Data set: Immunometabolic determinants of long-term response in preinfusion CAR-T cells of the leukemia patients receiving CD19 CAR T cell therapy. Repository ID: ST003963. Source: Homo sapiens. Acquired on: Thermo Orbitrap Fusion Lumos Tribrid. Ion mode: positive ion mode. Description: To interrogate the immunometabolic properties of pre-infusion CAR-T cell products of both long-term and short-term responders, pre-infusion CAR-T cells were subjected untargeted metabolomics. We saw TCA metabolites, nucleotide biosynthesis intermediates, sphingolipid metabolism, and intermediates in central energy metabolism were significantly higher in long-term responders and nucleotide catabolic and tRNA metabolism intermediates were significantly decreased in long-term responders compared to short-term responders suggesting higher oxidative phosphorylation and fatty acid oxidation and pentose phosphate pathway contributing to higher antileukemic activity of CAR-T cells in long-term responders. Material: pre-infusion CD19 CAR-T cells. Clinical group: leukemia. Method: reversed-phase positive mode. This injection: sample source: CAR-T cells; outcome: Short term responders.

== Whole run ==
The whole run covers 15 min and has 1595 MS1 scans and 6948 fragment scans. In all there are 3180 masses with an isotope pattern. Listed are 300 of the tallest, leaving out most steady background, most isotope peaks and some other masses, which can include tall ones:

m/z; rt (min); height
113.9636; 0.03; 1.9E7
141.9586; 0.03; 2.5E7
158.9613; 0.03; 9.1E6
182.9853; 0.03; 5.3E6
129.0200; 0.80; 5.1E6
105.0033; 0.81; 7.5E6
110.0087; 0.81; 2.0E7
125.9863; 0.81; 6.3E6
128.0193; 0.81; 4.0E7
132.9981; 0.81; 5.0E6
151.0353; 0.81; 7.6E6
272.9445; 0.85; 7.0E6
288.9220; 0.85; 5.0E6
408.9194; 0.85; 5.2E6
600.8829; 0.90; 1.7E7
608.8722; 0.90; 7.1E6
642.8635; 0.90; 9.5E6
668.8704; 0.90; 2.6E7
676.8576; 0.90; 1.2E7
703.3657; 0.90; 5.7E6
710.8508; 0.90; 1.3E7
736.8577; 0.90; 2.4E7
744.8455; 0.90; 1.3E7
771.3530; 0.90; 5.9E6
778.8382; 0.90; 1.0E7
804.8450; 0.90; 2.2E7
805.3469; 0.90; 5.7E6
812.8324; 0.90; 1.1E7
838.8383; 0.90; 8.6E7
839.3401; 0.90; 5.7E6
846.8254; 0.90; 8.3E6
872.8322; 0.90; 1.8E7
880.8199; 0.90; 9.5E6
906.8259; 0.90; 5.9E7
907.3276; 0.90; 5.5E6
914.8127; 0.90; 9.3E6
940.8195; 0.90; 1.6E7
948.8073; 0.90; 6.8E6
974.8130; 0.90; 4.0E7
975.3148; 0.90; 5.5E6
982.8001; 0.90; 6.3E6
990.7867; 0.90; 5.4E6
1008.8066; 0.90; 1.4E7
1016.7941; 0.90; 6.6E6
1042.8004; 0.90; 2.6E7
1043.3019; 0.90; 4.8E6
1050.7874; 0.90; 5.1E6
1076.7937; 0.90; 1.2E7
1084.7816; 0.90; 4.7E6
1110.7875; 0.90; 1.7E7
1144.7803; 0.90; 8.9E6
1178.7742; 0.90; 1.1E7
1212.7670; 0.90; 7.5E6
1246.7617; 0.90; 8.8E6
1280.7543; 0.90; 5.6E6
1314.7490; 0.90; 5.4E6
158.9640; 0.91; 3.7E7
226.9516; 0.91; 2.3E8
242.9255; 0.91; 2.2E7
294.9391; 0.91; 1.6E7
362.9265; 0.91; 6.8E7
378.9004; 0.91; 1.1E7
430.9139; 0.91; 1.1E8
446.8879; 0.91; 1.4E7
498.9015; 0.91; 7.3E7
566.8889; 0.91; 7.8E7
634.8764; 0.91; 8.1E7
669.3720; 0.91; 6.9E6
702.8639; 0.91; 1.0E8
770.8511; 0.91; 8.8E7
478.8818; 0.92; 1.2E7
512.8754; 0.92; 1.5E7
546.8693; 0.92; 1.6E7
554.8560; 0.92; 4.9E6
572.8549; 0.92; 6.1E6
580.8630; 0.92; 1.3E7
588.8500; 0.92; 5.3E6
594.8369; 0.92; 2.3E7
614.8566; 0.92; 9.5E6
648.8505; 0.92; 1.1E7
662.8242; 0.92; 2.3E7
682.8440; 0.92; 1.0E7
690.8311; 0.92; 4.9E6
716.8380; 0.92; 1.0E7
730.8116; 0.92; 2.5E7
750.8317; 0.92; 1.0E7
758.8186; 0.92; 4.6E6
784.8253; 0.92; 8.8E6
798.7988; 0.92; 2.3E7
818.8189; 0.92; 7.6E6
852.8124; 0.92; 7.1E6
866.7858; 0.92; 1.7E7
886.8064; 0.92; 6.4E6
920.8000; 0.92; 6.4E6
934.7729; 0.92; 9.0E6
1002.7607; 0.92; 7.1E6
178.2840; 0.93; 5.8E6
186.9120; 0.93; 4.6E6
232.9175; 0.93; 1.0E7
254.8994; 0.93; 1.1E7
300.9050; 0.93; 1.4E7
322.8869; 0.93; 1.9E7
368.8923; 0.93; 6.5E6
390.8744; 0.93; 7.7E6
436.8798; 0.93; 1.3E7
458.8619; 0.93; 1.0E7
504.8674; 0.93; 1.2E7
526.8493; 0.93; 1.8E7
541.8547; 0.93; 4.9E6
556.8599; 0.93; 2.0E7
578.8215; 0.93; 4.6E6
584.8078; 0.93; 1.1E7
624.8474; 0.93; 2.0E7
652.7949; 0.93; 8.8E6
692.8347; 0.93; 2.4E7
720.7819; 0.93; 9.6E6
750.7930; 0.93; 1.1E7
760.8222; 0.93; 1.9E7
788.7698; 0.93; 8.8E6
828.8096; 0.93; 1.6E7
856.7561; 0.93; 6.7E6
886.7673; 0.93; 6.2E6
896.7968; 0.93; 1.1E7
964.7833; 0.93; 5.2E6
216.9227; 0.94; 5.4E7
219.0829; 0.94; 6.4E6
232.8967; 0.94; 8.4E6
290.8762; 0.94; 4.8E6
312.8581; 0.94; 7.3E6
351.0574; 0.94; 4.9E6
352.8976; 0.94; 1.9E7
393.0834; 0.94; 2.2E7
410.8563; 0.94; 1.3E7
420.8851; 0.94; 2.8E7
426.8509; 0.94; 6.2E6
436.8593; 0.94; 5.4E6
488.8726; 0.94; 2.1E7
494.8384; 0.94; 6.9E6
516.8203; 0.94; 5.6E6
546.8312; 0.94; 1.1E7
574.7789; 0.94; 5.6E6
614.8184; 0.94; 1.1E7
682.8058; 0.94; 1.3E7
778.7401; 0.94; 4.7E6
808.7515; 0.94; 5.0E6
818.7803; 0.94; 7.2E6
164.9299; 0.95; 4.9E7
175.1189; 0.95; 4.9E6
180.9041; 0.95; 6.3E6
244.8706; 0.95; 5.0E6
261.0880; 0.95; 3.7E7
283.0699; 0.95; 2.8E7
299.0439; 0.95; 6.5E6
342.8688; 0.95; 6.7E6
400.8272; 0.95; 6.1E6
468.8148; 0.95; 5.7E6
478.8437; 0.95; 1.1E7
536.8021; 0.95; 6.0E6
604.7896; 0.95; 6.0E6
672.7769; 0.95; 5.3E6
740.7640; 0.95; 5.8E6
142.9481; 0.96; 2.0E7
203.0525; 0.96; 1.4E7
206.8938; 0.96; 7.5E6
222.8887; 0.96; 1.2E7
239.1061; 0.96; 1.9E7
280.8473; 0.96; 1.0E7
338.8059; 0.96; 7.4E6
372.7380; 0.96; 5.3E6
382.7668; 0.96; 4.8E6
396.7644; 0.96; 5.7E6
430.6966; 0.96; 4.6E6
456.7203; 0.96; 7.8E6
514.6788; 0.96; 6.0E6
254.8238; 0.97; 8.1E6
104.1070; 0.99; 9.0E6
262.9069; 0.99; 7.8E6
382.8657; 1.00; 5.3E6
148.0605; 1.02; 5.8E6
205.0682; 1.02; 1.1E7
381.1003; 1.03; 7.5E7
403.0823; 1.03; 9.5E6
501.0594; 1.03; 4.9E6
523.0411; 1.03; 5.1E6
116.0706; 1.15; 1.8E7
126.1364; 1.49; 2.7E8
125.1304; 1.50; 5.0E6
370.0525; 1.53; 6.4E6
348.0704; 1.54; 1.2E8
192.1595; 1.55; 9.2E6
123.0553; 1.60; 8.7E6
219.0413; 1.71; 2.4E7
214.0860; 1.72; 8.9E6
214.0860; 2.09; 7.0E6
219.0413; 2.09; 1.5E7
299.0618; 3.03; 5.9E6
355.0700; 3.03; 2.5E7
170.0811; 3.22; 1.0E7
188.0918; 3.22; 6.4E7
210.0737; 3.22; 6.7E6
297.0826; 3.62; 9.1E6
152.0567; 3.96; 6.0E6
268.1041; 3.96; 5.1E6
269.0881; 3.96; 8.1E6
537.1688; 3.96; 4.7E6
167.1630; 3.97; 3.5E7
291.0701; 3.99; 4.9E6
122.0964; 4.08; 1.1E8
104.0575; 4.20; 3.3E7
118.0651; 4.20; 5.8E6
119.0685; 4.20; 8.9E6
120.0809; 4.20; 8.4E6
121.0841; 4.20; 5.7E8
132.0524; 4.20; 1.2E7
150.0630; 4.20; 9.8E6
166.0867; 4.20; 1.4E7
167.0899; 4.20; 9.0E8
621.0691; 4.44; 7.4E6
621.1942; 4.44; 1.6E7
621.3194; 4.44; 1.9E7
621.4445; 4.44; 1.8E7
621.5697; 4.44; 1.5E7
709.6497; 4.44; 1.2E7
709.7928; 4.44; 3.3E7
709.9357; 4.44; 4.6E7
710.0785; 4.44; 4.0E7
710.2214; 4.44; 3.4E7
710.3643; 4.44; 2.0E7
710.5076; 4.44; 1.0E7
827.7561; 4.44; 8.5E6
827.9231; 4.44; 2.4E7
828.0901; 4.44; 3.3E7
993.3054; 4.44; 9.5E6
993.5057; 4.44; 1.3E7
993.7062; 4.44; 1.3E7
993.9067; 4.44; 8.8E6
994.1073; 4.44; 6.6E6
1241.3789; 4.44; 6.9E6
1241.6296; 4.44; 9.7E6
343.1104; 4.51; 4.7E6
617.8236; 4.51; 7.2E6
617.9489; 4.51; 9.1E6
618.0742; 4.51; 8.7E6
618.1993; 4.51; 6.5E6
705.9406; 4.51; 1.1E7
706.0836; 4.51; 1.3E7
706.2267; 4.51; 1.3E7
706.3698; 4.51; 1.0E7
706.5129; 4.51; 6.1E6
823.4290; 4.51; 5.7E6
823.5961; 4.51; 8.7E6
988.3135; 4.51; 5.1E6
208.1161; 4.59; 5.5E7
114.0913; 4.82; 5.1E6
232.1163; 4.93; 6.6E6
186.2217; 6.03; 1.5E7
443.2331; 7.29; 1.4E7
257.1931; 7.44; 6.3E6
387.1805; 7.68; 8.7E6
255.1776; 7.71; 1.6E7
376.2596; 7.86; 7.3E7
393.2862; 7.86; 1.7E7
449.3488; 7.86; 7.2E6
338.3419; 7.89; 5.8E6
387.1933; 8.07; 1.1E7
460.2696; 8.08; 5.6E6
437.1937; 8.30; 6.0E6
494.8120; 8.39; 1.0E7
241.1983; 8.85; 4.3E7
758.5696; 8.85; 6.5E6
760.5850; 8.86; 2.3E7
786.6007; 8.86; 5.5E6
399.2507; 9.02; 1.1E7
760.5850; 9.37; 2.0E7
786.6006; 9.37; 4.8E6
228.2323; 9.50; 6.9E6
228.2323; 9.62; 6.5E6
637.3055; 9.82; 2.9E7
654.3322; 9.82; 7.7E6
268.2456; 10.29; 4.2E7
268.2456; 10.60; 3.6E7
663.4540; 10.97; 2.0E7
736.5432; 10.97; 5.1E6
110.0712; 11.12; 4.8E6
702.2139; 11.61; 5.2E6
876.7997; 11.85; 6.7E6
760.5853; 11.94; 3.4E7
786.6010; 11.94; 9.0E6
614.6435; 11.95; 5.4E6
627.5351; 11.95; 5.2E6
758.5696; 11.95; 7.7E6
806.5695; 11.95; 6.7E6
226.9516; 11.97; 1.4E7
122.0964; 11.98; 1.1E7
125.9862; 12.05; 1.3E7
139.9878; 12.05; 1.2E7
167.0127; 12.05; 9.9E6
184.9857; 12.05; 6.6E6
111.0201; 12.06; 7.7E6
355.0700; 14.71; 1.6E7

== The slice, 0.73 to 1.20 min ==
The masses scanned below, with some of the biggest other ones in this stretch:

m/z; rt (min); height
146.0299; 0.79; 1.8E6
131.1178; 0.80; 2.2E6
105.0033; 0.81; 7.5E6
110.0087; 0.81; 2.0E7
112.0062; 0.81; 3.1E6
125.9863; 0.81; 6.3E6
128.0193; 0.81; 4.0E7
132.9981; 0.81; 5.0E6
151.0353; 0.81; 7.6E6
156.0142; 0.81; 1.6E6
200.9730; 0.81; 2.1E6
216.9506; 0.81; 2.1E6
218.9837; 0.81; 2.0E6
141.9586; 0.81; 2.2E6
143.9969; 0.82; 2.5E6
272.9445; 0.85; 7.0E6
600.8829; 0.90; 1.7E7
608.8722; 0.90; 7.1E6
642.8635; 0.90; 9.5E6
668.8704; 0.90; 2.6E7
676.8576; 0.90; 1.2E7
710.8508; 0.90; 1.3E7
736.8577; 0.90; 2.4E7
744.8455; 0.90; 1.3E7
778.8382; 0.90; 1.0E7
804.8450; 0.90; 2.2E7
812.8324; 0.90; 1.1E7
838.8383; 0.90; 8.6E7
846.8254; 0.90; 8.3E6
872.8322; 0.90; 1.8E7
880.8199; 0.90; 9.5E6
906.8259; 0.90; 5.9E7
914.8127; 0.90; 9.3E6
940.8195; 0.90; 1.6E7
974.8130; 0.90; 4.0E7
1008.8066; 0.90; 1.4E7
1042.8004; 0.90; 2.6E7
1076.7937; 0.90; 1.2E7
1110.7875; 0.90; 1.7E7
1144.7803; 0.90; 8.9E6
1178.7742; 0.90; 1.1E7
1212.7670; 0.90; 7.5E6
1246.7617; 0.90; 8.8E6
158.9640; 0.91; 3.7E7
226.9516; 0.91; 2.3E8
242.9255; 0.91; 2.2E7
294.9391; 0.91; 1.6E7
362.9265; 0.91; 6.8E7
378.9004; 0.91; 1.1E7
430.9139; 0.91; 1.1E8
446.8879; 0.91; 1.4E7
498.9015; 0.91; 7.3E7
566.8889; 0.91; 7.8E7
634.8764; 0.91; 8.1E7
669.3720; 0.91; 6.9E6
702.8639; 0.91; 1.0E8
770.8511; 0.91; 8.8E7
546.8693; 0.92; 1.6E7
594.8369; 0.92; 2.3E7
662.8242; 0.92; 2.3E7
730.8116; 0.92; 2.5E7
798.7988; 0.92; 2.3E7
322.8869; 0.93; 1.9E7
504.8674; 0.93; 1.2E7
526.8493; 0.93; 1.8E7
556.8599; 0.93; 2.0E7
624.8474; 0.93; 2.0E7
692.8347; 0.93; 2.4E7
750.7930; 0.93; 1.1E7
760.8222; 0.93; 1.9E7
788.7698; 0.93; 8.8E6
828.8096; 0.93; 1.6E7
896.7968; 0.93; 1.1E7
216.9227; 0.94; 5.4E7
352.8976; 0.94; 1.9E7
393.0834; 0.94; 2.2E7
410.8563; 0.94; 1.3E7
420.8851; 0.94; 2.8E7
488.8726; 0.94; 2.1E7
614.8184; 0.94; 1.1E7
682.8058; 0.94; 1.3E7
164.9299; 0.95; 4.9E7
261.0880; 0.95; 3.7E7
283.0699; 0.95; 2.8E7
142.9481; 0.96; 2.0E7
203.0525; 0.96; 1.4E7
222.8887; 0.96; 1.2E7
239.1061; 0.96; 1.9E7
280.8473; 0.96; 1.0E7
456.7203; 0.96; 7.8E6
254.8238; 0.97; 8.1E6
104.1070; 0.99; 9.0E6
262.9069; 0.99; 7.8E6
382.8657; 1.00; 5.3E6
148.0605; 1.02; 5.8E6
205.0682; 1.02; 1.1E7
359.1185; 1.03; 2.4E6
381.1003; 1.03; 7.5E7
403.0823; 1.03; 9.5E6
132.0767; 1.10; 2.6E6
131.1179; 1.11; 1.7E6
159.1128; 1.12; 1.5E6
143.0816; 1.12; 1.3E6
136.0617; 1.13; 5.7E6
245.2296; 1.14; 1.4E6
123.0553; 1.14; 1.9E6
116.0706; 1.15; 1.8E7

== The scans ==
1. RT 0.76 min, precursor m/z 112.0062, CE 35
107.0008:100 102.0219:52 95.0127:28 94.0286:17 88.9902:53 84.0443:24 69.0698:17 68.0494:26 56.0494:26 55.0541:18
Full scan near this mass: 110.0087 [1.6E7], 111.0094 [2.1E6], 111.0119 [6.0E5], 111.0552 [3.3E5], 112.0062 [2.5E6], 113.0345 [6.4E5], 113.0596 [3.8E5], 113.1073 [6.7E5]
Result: No confident match or formula.

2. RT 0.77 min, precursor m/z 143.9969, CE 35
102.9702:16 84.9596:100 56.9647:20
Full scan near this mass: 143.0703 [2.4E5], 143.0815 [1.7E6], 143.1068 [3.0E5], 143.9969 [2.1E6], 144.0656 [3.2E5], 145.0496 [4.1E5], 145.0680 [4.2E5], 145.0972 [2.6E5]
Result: Likely inorganic or metal-containing ion.

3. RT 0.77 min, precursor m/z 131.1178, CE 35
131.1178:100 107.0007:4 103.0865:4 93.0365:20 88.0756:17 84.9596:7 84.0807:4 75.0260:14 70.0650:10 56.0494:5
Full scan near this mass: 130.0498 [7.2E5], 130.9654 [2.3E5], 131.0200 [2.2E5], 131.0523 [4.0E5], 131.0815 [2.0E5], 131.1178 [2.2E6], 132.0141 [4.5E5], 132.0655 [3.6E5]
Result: Ion formula C6H15N2O+; adduct and structure open. May be an in-source fragment.

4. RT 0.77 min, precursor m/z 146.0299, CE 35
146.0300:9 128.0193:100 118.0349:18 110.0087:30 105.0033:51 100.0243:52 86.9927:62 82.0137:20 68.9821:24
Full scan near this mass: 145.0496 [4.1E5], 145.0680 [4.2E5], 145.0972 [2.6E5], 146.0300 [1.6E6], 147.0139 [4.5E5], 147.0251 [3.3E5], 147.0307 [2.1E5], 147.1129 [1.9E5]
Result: Probably not a sample metabolite as such: magnesium adduct ion, MgC3H8NO4+.

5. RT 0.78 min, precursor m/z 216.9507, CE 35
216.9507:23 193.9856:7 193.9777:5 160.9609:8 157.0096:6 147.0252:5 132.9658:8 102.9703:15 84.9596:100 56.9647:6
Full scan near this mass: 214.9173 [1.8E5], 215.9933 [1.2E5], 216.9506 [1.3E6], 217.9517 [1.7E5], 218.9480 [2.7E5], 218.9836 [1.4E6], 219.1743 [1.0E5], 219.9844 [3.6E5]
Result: Likely inorganic or metal-containing ion.

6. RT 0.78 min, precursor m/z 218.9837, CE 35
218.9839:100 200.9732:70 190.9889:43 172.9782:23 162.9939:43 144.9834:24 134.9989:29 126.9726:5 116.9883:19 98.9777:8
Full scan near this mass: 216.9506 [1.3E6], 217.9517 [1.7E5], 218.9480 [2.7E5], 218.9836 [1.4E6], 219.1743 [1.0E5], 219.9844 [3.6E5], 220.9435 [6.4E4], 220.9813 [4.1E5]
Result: Precursor loses H2O to 200.9732, CO to 190.9889, CH2O2 to 172.9782, C2H2O3 to 144.9834.

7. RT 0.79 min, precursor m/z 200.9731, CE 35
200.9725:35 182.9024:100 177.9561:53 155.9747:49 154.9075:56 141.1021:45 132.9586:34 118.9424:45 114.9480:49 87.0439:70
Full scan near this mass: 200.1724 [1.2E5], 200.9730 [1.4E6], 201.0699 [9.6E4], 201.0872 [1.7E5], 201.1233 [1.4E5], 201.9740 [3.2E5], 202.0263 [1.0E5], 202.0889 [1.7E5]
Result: Not annotated.

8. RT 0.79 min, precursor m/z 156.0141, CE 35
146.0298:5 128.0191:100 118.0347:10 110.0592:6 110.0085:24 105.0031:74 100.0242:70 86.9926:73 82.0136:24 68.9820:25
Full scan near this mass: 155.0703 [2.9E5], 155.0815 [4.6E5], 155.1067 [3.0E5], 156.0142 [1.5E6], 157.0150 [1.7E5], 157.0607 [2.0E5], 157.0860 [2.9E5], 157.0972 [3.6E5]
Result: Probably not a sample metabolite as such: magnesium adduct ion, MgC4H6NO4+.

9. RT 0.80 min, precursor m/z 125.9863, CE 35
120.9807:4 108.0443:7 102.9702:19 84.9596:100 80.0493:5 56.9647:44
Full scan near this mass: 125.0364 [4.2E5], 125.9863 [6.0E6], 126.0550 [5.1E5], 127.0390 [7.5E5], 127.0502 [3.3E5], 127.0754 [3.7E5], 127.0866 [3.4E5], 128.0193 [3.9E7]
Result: Probably not a sample metabolite as such: calcium adduct ion, CaC3H4NO2+.

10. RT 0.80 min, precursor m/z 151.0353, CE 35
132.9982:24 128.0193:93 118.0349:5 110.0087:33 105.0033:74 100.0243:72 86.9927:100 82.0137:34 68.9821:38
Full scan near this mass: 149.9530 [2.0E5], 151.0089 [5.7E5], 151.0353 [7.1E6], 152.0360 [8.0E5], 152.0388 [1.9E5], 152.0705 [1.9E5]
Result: Probably not a sample metabolite as such: magnesium adduct ion, MgC5H7N2O2+.

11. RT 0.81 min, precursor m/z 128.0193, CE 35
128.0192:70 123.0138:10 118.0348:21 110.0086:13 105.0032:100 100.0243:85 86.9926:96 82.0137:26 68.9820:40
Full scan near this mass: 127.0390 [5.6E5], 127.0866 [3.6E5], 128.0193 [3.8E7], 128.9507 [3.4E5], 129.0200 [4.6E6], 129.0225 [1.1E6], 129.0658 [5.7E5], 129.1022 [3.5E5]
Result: Probably not a sample metabolite as such: magnesium adduct ion, MgC3H6NO3+.

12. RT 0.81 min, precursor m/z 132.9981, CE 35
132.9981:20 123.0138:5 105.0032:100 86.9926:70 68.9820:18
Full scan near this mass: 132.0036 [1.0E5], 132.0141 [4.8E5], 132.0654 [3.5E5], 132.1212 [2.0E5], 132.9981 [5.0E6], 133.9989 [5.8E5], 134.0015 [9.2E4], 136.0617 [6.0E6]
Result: Probably not a sample metabolite as such: magnesium adduct ion, MgC2H5O5+.

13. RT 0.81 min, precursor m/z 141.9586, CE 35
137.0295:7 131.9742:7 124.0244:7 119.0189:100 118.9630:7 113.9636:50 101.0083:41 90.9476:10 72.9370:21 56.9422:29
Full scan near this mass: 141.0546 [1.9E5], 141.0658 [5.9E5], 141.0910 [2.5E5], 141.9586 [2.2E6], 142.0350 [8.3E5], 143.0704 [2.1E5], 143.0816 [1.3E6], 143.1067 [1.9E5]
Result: Probably not a sample metabolite as such: iron adduct ion, FeC3H4NO2+.

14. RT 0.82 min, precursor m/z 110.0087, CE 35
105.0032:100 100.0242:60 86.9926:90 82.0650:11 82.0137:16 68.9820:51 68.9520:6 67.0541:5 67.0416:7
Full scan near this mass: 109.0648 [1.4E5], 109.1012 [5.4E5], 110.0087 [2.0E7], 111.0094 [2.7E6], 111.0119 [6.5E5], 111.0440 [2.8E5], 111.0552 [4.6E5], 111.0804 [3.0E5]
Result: Probably not a sample metabolite as such: magnesium adduct ion, MgC3H4NO2+.

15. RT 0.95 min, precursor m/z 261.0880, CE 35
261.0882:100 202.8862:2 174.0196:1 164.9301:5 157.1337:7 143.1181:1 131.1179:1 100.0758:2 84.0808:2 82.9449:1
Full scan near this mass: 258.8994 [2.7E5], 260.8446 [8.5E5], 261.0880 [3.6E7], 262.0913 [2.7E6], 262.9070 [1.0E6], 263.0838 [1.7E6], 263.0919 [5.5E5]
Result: C8H18N2O4S, seen as [M+Na]+; assigned to 4-(2-Hydroxyethyl)-1-piperazineethanesulfonic acid, O=S(=O)(O)CCN1CCN(CCO)CC1.
Fragment ions:
  261.0882 C8H18N2NaO4S+ (precursor)
  174.0196 C4H9NNaO3S+ (loss of C4H9NO)
  157.1337 C8H17N2O+
  143.1181 C7H15N2O+
  131.1179 C6H15N2O+
  100.0758 C5H10NO+
  84.0808 C5H10N+
Chance of each structure for C8H18N2O4S [M+Na]+:
  4-(2-Hydroxyethyl)-1-piperazineethanesulfonic acid, O=S(=O)(O)CCN1CCN(CCO)CC1, p=0.97
  not listed, p=0.03

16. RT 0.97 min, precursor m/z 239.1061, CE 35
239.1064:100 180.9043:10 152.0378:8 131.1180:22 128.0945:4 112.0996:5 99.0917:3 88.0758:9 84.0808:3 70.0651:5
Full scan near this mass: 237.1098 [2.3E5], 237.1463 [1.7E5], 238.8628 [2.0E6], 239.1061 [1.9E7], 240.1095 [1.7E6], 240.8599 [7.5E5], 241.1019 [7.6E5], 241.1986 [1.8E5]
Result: Elutes with scan 15, and the two masses fit one molecule, C8H18N2O4S, as [M+Na]+ there and [M+H]+ here. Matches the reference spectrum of 4-(2-Hydroxyethyl)-1-piperazineethanesulfonic acid. Formula C8H18N2O4S, ion [M+H]+, structure O=S(=O)(O)CCN1CCN(CCO)CC1. A positional isomer or stereoisomer could give the same spectrum. Class: Diazinanes.
Fragment ions:
  239.1064 C8H19N2O4S+ (precursor)
  152.0378 C4H10NO3S+ (loss of C4H9NO)
  131.1180 C6H15N2O+
  99.0917 C5H11N2+
  88.0758 C4H10NO+
  84.0808 C5H10N+
  70.0651 C4H8N+

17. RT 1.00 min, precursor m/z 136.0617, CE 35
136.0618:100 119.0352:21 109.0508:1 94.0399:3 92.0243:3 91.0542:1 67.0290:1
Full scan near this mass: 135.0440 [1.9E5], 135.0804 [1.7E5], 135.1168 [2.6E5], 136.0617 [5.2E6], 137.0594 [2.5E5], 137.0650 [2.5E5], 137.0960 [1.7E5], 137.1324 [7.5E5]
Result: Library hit: Adenine; C5H5N5; [M+H]+; Nc1ncnc2[nH]cnc12. Regioisomers cannot be ruled out by MS2. Belongs to Organoheterocyclic compounds > Imidazopyrimidines.
Fragment ions:
  136.0618 C5H6N5+ (precursor)
  119.0352 C5H3N4+ (loss of NH3)
  109.0508 C4H5N4+ (loss of HCN)
  94.0399 C4H4N3+ (loss of CH2N2)
  92.0243 C4H2N3+ (loss of CH4N2)
  67.0290 C3H3N2+ (loss of C2H3N3)

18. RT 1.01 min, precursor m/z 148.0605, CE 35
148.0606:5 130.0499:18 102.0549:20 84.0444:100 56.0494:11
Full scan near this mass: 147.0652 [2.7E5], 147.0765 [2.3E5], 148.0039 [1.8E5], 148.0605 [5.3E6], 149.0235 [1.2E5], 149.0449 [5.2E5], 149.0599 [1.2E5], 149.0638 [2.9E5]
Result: [M+H]+ of glutamic acid (C5H9NO4); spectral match. NC(CCC(=O)O)C(=O)O. Class: Organic acids and derivatives > Carboxylic acids and derivatives.
Fragment ions:
  148.0606 C5H10NO4+ (precursor)
  130.0499 C5H8NO3+ (loss of H2O)
  102.0549 C4H8NO2+ (loss of CH2O2)
  84.0444 C4H6NO+ (loss of CH2O2 + H2O)
  56.0494 C3H6N+ (loss of C2H4O4)

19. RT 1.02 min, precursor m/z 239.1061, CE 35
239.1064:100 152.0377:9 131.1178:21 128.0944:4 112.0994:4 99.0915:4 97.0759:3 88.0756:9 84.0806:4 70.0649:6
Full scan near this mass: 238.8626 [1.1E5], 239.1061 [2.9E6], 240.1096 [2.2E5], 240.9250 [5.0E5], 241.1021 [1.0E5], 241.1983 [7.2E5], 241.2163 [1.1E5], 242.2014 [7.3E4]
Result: Comes out with scan 15, and the two masses fit one molecule, C8H18N2O4S, as [M+Na]+ there and [M+H]+ here. C8H18N2O4S, seen as [M+H]+. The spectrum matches 4-(2-Hydroxyethyl)-1-piperazineethanesulfonic acid, O=S(=O)(O)CCN1CCN(CCO)CC1 (MSI level 2). Class: Organoheterocyclic compounds / Diazinanes.
Fragment ions:
  239.1064 C8H19N2O4S+ (precursor)
  152.0377 C4H10NO3S+ (loss of C4H9NO)
  131.1178 C6H15N2O+
  99.0915 C5H11N2+
  97.0759 C5H9N2+
  88.0756 C4H10NO+
  84.0806 C5H10N+
  70.0649 C4H8N+

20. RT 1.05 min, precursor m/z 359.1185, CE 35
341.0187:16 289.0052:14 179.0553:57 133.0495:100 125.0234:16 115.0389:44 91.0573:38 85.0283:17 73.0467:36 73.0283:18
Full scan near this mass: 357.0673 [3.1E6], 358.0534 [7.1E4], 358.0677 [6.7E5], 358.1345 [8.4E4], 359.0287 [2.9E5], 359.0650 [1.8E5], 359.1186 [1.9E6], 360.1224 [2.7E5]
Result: [M+H]+ of C12H22O12: Lactobionic acid, O=C(O)C(O)C(O)C(OC1OC(CO)C(O)C(O)C1O)C(O)CO, or an isomer much like it. Class: Fatty Acyls.
Fragment ions:
  179.0553 C6H11O6+
  133.0495 C5H9O4+
  125.0234 C6H5O3+
  115.0389 C5H7O3+
  85.0283 C4H5O2+
  73.0283 C3H5O2+
Chance of each structure for C12H22O12 [M+H]+:
  Lactobionic acid, O=C(O)C(O)C(O)C(OC1OC(CO)C(O)C(O)C1O)C(O)CO, p=0.30
  melibionic acid, O=C(O)C(O)C(O)C(O)C(O)COC1OC(CO)C(O)C(O)C1O, p=0.04
  not listed, p=0.66

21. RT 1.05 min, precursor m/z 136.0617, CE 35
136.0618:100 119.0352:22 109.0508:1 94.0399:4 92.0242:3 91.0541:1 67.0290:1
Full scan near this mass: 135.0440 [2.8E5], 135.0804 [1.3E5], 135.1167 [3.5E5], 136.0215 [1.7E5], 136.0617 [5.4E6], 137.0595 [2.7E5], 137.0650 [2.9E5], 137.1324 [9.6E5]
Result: [M+H]+, C5H5N5, Nc1ncnc2[nH]cnc12, Adenine [level 2]. (Imidazopyrimidines).
Fragment ions:
  136.0618 C5H6N5+ (precursor)
  119.0352 C5H3N4+ (loss of NH3)
  109.0508 C4H5N4+ (loss of HCN)
  94.0399 C4H4N3+ (loss of CH2N2)
  92.0242 C4H2N3+ (loss of CH4N2)
  67.0290 C3H3N2+ (loss of C2H3N3)

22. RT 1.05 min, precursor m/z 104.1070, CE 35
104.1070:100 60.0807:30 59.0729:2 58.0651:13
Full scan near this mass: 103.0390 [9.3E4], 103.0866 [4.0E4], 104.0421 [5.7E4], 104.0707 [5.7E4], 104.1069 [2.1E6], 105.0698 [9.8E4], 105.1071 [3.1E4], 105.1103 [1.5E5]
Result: Ion formula C5H14NO+; adduct and structure open. Class: Organonitrogen compounds. May be an in-source fragment.
Fragment ions:
  104.1070 C5H14NO+ (precursor)
  60.0807 C3H10N+ (loss of C2H4O)
  58.0651 C3H8N+ (loss of C2H6O)

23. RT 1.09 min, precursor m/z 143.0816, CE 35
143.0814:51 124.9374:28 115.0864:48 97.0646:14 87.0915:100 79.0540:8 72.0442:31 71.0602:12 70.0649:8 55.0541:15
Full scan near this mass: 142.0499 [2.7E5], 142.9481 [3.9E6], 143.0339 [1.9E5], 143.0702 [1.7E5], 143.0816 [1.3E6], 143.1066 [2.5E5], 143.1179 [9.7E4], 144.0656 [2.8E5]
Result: Ion formula C6H11N2O2+; adduct and structure open.
Fragment ions:
  143.0814 C6H11N2O2+ (precursor)
  115.0864 C5H11N2O+ (loss of CO)
  87.0915 C4H11N2+ (loss of C2O2)
  72.0442 C3H6NO+ (loss of C3H5NO)
  71.0602 C3H7N2+ (loss of C3H4O2)
  70.0649 C4H8N+ (loss of C2H3NO2)
  55.0541 C4H7+ (loss of C2H4N2O2)
Chance of each structure for C6H10N2O2 [M+H]+:
  piperazine-1,4-dicarbaldehyde, O=CN1CCN(C=O)CC1, p=0.30
  Cyclo(-Ala-Ala), CC1NC(=O)C(C)NC1=O, p=0.06
  3-methyl-2-oxopiperazine-1-carbaldehyde, CC1NCCN(C=O)C1=O, p=0.04
  2-oxo-2-piperazin-1-ylacetaldehyde, O=CC(=O)N1CCNCC1, p=0.03
  1-ethylpiperazine-2,3-dione, CCN1CCNC(=O)C1=O, p=0.03
  not listed, p=0.54

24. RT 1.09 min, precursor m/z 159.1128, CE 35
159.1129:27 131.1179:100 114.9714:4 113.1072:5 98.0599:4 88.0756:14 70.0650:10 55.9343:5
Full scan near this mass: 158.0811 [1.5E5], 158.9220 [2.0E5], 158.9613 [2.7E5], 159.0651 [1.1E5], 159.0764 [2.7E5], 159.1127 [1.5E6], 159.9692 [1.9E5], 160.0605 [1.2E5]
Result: [M+H]+ of C7H14N2O2, probably 4-(2-hydroxyethyl)piperazine-1-carbaldehyde, O=CN1CCN(CCO)CC1. Class: Diazinanes.
Fragment ions:
  159.1129 C7H15N2O2+ (precursor)
  131.1179 C6H15N2O+ (loss of CO)
  113.1072 C6H13N2+ (loss of CH2O2)
  98.0599 C5H8NO+ (loss of C2H7NO)
  88.0756 C4H10NO+ (loss of C3H5NO)
  70.0650 C4H8N+ (loss of C3H7NO2)
Chance of each structure for C7H14N2O2 [M+H]+:
  4-(2-hydroxyethyl)piperazine-1-carbaldehyde, O=CN1CCN(CCO)CC1, p=0.72
  1-(2-hydroxyethyl)-3-methylpiperazin-2-one, CC1NCCN(CCO)C1=O, p=0.03
  not listed, p=0.25

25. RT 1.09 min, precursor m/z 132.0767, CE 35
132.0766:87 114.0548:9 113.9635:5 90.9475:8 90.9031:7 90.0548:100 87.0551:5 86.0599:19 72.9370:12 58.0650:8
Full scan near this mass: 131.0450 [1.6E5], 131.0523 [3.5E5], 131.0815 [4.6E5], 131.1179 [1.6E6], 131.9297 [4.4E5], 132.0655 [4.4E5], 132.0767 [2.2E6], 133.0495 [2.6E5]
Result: C4H9N3O2, [M+H]+: Creatine or an isomer (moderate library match). CN(CC(=O)O)C(=N)N. Class: Carboxylic acids and derivatives.
Fragment ions:
  132.0766 C4H10N3O2+ (precursor)
  90.0548 C3H8NO2+ (loss of CH2N2)
  87.0551 C3H7N2O+ (loss of CH3NO)
  58.0650 C3H8N+ (loss of CH2N2O2)

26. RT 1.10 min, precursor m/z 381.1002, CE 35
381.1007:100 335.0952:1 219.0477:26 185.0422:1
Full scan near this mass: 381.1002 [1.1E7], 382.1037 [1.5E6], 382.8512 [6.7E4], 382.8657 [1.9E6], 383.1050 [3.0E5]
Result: Elutes with scan 20, and the two masses fit one molecule, C12H22O12, as [M+H]+ there and [M+Na]+ here. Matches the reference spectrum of Lactobionic acid. Formula C12H22O12, ion [M+Na]+, structure O=C(O)C(O)C(O)C(OC1OC(CO)C(O)C(O)C1O)C(O)CO. Isomers are not excluded. Compound class: Lipids and lipid-like molecules / Fatty Acyls.
Fragment ions:
  381.1007 C12H22NaO12+ (precursor)
  335.0952 C11H20NaO10+ (loss of CH2O2)
  219.0477 C6H12NaO7+
  185.0422 C6H10NaO5+

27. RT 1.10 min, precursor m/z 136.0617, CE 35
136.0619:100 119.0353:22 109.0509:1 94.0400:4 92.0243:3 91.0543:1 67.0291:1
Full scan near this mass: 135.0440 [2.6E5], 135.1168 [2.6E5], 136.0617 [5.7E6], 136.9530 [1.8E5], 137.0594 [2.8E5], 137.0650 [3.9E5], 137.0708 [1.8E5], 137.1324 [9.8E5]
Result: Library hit: Adenine; C5H5N5; [M+H]+; Nc1ncnc2[nH]cnc12. Class: Organoheterocyclic compounds / Imidazopyrimidines.
Fragment ions:
  136.0619 C5H6N5+ (precursor)
  119.0353 C5H3N4+ (loss of NH3)
  109.0509 C4H5N4+ (loss of HCN)
  94.0400 C4H4N3+ (loss of CH2N2)
  92.0243 C4H2N3+ (loss of CH4N2)
  67.0291 C3H3N2+ (loss of C2H3N3)

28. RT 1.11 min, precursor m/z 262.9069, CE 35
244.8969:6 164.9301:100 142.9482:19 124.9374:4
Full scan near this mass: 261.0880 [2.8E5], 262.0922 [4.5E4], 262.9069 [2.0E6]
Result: Likely inorganic or metal-containing ion.

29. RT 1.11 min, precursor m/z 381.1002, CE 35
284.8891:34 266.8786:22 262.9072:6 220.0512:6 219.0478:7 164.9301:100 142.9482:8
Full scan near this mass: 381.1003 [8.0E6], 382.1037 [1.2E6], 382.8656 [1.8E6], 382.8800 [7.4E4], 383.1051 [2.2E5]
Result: Comes out with scan 20, and the two masses fit one molecule, C12H22O12, as [M+H]+ there and [M+Na]+ here. So this ion is probably C12H22NaO12+.

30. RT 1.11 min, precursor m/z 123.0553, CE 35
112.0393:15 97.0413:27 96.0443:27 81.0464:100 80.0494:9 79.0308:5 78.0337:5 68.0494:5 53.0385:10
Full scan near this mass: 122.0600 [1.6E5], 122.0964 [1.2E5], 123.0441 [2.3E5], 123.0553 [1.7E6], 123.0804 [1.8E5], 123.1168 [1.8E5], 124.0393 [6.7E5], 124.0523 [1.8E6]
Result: Ion formula C6H7N2O+; adduct and structure open. Some main peaks are unassigned, so the spectrum may be mixed.

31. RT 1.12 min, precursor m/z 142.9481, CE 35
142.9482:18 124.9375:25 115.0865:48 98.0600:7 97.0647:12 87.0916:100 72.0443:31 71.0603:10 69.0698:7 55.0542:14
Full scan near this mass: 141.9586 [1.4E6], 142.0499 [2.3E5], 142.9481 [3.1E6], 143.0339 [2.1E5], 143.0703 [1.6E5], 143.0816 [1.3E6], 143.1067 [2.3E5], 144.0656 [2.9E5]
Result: Precursor loses H2O to 124.9375.

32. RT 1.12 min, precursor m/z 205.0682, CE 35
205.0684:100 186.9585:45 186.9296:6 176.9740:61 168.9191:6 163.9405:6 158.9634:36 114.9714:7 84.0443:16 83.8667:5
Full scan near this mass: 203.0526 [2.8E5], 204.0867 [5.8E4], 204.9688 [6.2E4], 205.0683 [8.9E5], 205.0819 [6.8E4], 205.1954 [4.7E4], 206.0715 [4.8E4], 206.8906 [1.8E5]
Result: Low-mass fragments fit 84.0443 C4H6NO+.

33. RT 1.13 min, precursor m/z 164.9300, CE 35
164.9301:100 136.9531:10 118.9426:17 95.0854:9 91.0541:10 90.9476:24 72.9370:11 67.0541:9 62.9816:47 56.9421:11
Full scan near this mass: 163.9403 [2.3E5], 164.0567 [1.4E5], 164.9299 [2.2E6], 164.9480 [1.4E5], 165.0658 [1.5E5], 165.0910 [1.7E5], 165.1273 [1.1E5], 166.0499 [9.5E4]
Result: No confident match or formula.

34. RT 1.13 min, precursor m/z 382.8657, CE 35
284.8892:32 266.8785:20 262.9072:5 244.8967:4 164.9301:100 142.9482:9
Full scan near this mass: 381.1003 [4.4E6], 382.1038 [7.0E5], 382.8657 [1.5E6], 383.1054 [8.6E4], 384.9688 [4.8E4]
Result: Likely inorganic or metal-containing ion.

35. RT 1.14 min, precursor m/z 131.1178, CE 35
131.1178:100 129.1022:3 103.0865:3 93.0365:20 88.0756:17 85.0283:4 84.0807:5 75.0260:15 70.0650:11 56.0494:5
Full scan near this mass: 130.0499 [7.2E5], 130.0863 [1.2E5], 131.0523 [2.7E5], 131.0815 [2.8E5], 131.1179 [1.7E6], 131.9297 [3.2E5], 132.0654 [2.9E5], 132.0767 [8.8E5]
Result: Ion formula C6H15N2O+; adduct and structure open. Class: Diazinanes. May be an in-source fragment.
Fragment ions:
  131.1178 C6H15N2O+ (precursor)
  103.0865 C4H11N2O+ (loss of C2H4)
  88.0756 C4H10NO+ (loss of C2H5N)
  84.0807 C5H10N+ (loss of CH5NO)
  70.0650 C4H8N+ (loss of C2H7NO)
  56.0494 C3H6N+ (loss of C3H9NO)

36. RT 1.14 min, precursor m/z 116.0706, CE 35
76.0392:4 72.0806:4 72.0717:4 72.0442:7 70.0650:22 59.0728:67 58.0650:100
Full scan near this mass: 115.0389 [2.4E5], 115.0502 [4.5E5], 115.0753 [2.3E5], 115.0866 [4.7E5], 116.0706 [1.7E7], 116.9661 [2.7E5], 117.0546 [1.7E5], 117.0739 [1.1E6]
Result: Ion formula C5H10NO2+; adduct and structure open.
Fragment ions:
  76.0392 C2H6NO2+ (loss of C3H4)
  72.0806 C4H10N+ (loss of CO2)
  72.0442 C3H6NO+ (loss of C2H4O)
  70.0650 C4H8N+ (loss of CH2O2)
  58.0650 C3H8N+ (loss of C2H2O2)
Chance of each structure for C5H10NO2 [M]+:
  C[N+](C)(C)C(=O)C=O (in silico), p=0.09
  C[N+](C)(C)C1OC1=O (in silico), p=0.03
  not listed, p=0.88

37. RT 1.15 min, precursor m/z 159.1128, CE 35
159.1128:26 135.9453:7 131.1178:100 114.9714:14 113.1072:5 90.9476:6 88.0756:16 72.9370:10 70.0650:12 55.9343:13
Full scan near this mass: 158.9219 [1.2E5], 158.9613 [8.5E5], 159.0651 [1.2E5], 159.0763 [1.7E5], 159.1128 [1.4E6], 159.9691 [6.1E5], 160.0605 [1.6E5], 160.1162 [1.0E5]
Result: [M+H]+ of C7H14N2O2; a weak lead is 4-(2-hydroxyethyl)piperazine-1-carbaldehyde, O=CN1CCN(CCO)CC1 or something close to it. The spectrum may be mixed.
Fragment ions:
  159.1128 C7H15N2O2+ (precursor)
  131.1178 C6H15N2O+ (loss of CO)
  113.1072 C6H13N2+ (loss of CH2O2)
  88.0756 C4H10NO+ (loss of C3H5NO)
  70.0650 C4H8N+ (loss of C3H7NO2)
Chance of each structure for C7H14N2O2 [M+H]+:
  4-(2-hydroxyethyl)piperazine-1-carbaldehyde, O=CN1CCN(CCO)CC1, p=0.42
  2-(2-hydroxyethyl)piperazine-1-carbaldehyde, O=CN1CCNCC1CCO, p=0.03
  not listed, p=0.55

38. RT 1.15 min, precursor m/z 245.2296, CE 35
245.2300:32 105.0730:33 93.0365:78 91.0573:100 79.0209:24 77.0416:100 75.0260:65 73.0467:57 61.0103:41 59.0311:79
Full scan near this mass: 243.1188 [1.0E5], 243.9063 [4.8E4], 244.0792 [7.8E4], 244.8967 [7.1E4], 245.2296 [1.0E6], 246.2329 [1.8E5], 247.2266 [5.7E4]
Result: Unknown.

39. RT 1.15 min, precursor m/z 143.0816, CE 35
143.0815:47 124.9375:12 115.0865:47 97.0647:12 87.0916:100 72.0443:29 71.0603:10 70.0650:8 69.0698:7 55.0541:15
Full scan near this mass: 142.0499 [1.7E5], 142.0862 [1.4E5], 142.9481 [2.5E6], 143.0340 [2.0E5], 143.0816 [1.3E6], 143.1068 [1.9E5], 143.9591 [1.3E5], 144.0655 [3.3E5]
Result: Ion formula C6H11N2O2+; adduct and structure open.
Fragment ions:
  143.0815 C6H11N2O2+ (precursor)
  115.0865 C5H11N2O+ (loss of CO)
  87.0916 C4H11N2+ (loss of C2O2)
  72.0443 C3H6NO+ (loss of C3H5NO)
  71.0603 C3H7N2+ (loss of C3H4O2)
  70.0650 C4H8N+ (loss of C2H3NO2)
  69.0698 C5H9+ (loss of CH2N2O2)
  55.0541 C4H7+ (loss of C2H4N2O2)
Chance of each structure for C6H10N2O2 [M+H]+:
  piperazine-1,4-dicarbaldehyde, O=CN1CCN(C=O)CC1, p=0.30
  Cyclo(-Ala-Ala), CC1NC(=O)C(C)NC1=O, p=0.06
  3-methyl-2-oxopiperazine-1-carbaldehyde, CC1NCCN(C=O)C1=O, p=0.04
  2-oxo-2-piperazin-1-ylacetaldehyde, O=CC(=O)N1CCNCC1, p=0.03
  1-ethylpiperazine-2,3-dione, CCN1CCNC(=O)C1=O, p=0.03
  not listed, p=0.54

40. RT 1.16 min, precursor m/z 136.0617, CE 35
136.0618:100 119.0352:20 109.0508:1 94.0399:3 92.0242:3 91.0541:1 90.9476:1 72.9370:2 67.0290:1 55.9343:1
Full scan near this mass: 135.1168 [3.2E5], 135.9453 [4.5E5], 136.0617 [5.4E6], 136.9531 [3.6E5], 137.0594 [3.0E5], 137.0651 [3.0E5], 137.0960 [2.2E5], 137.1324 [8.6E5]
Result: Adenine, C5H5N5, [M+H]+, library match (level 2). SMILES Nc1ncnc2[nH]cnc12. Class: Imidazopyrimidines.
Fragment ions:
  136.0618 C5H6N5+ (precursor)
  119.0352 C5H3N4+ (loss of NH3)
  109.0508 C4H5N4+ (loss of HCN)
  94.0399 C4H4N3+ (loss of CH2N2)
  92.0242 C4H2N3+ (loss of CH4N2)
  67.0290 C3H3N2+ (loss of C2H3N3)

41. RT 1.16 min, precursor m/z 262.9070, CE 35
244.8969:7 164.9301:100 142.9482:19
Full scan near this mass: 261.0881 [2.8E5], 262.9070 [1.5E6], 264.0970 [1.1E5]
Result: Likely inorganic or metal-containing ion.

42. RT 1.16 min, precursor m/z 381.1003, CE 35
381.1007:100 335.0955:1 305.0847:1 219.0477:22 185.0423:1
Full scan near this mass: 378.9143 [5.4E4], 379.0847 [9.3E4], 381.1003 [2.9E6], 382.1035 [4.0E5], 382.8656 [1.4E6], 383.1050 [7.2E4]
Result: Appears at about the same time as scan 20, and the two masses fit one molecule, C12H22O12, as [M+H]+ there and [M+Na]+ here. [M+Na]+ of C12H22O12; probably Lactobionic acid, O=C(O)C(O)C(O)C(OC1OC(CO)C(O)C(O)C1O)C(O)CO or a near isomer.
Fragment ions:
  381.1007 C12H22NaO12+ (precursor)
  335.0955 C11H20NaO10+ (loss of CH2O2)
  305.0847 C10H18NaO9+ (loss of C2H4O3)
  219.0477 C6H12NaO7+
  185.0423 C6H10NaO5+
Chance of each structure for C12H22O12 [M+Na]+:
  Lactobionic acid, O=C(O)C(O)C(O)C(OC1OC(CO)C(O)C(O)C1O)C(O)CO, p=0.44
  melibionic acid, O=C(O)C(O)C(O)C(O)C(O)COC1OC(CO)C(O)C(O)C1O, p=0.05
  not listed, p=0.51

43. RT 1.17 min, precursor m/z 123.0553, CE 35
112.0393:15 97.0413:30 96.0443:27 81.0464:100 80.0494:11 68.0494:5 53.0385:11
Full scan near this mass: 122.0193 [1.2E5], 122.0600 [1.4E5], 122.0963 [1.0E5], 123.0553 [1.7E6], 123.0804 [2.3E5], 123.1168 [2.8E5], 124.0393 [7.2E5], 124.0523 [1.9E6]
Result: Ion formula C6H7N2O+; adduct and structure open. Some main peaks are unassigned, so the spectrum may be mixed.

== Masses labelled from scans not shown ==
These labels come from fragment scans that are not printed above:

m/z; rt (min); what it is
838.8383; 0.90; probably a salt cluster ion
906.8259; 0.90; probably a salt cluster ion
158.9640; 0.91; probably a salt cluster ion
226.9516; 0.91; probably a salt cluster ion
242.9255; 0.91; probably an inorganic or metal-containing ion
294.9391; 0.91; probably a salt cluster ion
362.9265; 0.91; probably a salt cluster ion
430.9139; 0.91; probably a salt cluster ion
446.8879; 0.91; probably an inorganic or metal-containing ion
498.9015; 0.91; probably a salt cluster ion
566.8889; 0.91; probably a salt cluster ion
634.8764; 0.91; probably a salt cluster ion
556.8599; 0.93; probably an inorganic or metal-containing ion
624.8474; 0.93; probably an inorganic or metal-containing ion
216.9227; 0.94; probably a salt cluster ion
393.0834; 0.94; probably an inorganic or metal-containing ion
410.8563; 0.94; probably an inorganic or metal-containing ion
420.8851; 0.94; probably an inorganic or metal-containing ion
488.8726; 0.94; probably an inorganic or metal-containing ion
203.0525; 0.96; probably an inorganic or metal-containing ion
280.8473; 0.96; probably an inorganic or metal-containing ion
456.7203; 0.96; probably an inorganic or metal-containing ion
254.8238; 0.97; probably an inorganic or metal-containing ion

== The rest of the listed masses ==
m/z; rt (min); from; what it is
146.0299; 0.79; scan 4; probably a magnesium adduct ion
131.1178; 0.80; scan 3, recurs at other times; probably C6H15N2O+ (perhaps background, or a peak's tail)
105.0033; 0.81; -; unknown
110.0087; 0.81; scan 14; probably a magnesium adduct ion
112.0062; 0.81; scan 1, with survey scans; probably an isotope peak of 110.0087
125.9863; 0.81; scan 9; probably a calcium adduct ion
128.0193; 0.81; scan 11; probably a magnesium adduct ion
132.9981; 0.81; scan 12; probably a magnesium adduct ion
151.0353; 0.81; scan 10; probably a magnesium adduct ion
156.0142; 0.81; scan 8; probably a magnesium adduct ion
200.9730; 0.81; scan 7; unknown
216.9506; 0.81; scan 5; probably an inorganic or metal-containing ion
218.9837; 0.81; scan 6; unknown
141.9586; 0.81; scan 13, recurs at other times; probably an iron adduct ion (perhaps background, or a peak's tail)
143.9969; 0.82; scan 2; probably an inorganic or metal-containing ion
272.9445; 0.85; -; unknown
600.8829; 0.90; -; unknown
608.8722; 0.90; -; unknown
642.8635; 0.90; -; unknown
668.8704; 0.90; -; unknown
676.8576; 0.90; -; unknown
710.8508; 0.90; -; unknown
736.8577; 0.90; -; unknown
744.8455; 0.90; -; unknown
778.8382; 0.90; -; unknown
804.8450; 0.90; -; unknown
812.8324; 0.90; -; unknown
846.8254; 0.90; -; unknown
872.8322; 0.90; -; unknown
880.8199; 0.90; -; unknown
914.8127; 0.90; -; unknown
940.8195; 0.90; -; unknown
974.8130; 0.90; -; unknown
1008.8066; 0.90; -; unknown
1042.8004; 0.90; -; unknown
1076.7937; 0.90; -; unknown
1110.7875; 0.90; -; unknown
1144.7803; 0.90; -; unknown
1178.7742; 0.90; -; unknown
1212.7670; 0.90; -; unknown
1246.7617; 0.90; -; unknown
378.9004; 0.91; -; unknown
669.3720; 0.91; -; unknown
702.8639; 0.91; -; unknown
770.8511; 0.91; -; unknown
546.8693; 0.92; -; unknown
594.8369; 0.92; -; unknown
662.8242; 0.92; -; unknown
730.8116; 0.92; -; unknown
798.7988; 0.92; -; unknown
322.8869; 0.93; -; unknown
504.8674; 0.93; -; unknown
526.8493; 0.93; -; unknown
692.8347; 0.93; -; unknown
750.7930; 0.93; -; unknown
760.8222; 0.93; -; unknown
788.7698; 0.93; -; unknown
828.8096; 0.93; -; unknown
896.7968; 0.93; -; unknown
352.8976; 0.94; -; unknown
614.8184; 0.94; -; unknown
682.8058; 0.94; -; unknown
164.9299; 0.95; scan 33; unknown
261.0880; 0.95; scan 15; 4-(2-Hydroxyethyl)-1-piperazineethanesulfonic acid, C8H18N2O4S [M+Na]+, usually a lab contaminant
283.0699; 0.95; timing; probably [M+2Na-H]+ of the molecule that gives 261.0880 (C8H18N2O4S), usually a lab contaminant
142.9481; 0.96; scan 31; unknown
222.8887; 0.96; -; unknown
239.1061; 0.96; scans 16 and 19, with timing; probably [M+H]+ of the molecule that gives 261.0880 (C8H18N2O4S), usually a lab contaminant
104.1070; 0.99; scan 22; C5H14NO+
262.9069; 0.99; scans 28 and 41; probably an inorganic or metal-containing ion
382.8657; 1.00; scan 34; probably an inorganic or metal-containing ion
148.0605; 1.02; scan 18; putatively glutamic acid, C5H9NO4 [M+H]+
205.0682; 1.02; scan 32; unknown
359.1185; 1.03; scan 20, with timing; probably [M+H]+ of the molecule that gives 381.1003 (putatively Lactobionic acid or an isomer)
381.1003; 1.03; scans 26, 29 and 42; putatively Lactobionic acid or an isomer, C12H22O12 [M+Na]+
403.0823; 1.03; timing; probably [M+2Na-H]+ of the molecule that gives 381.1003 (putatively Lactobionic acid or an isomer)
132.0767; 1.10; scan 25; tentatively Creatine or an isomer, C4H9N3O2 [M+H]+
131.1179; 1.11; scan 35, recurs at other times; C6H15N2O+ (perhaps background, or a peak's tail)
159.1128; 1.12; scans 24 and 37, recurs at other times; likely 4-(2-hydroxyethyl)piperazine-1-carbaldehyde, C7H14N2O2 [M+H]+, usually a lab contaminant (perhaps background, or a peak's tail)
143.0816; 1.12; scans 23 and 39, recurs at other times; C6H11N2O2+ (perhaps background, or a peak's tail)
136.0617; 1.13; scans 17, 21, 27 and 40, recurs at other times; putatively Adenine, C5H5N5 [M+H]+ (perhaps background, or a peak's tail)
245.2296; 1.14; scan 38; unknown
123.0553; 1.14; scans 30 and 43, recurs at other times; probably C6H7N2O+ (the spectrum may be mixed) (perhaps background, or a peak's tail)
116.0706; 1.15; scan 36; C5H10NO2+

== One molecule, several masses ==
- At 0.95 min, 3 masses probably come from one molecule, 4-(2-Hydroxyethyl)-1-piperazineethanesulfonic acid (C8H18N2O4S), usually a lab contaminant: 261.0880 [M+Na]+, 239.1061 [M+H]+ and 283.0699 [M+2Na-H]+.
- At 1.03 min, 3 masses probably come from one molecule, putatively Lactobionic acid or an isomer (C12H22O12): 381.1003 [M+Na]+, 359.1185 [M+H]+ and 403.0823 [M+2Na-H]+.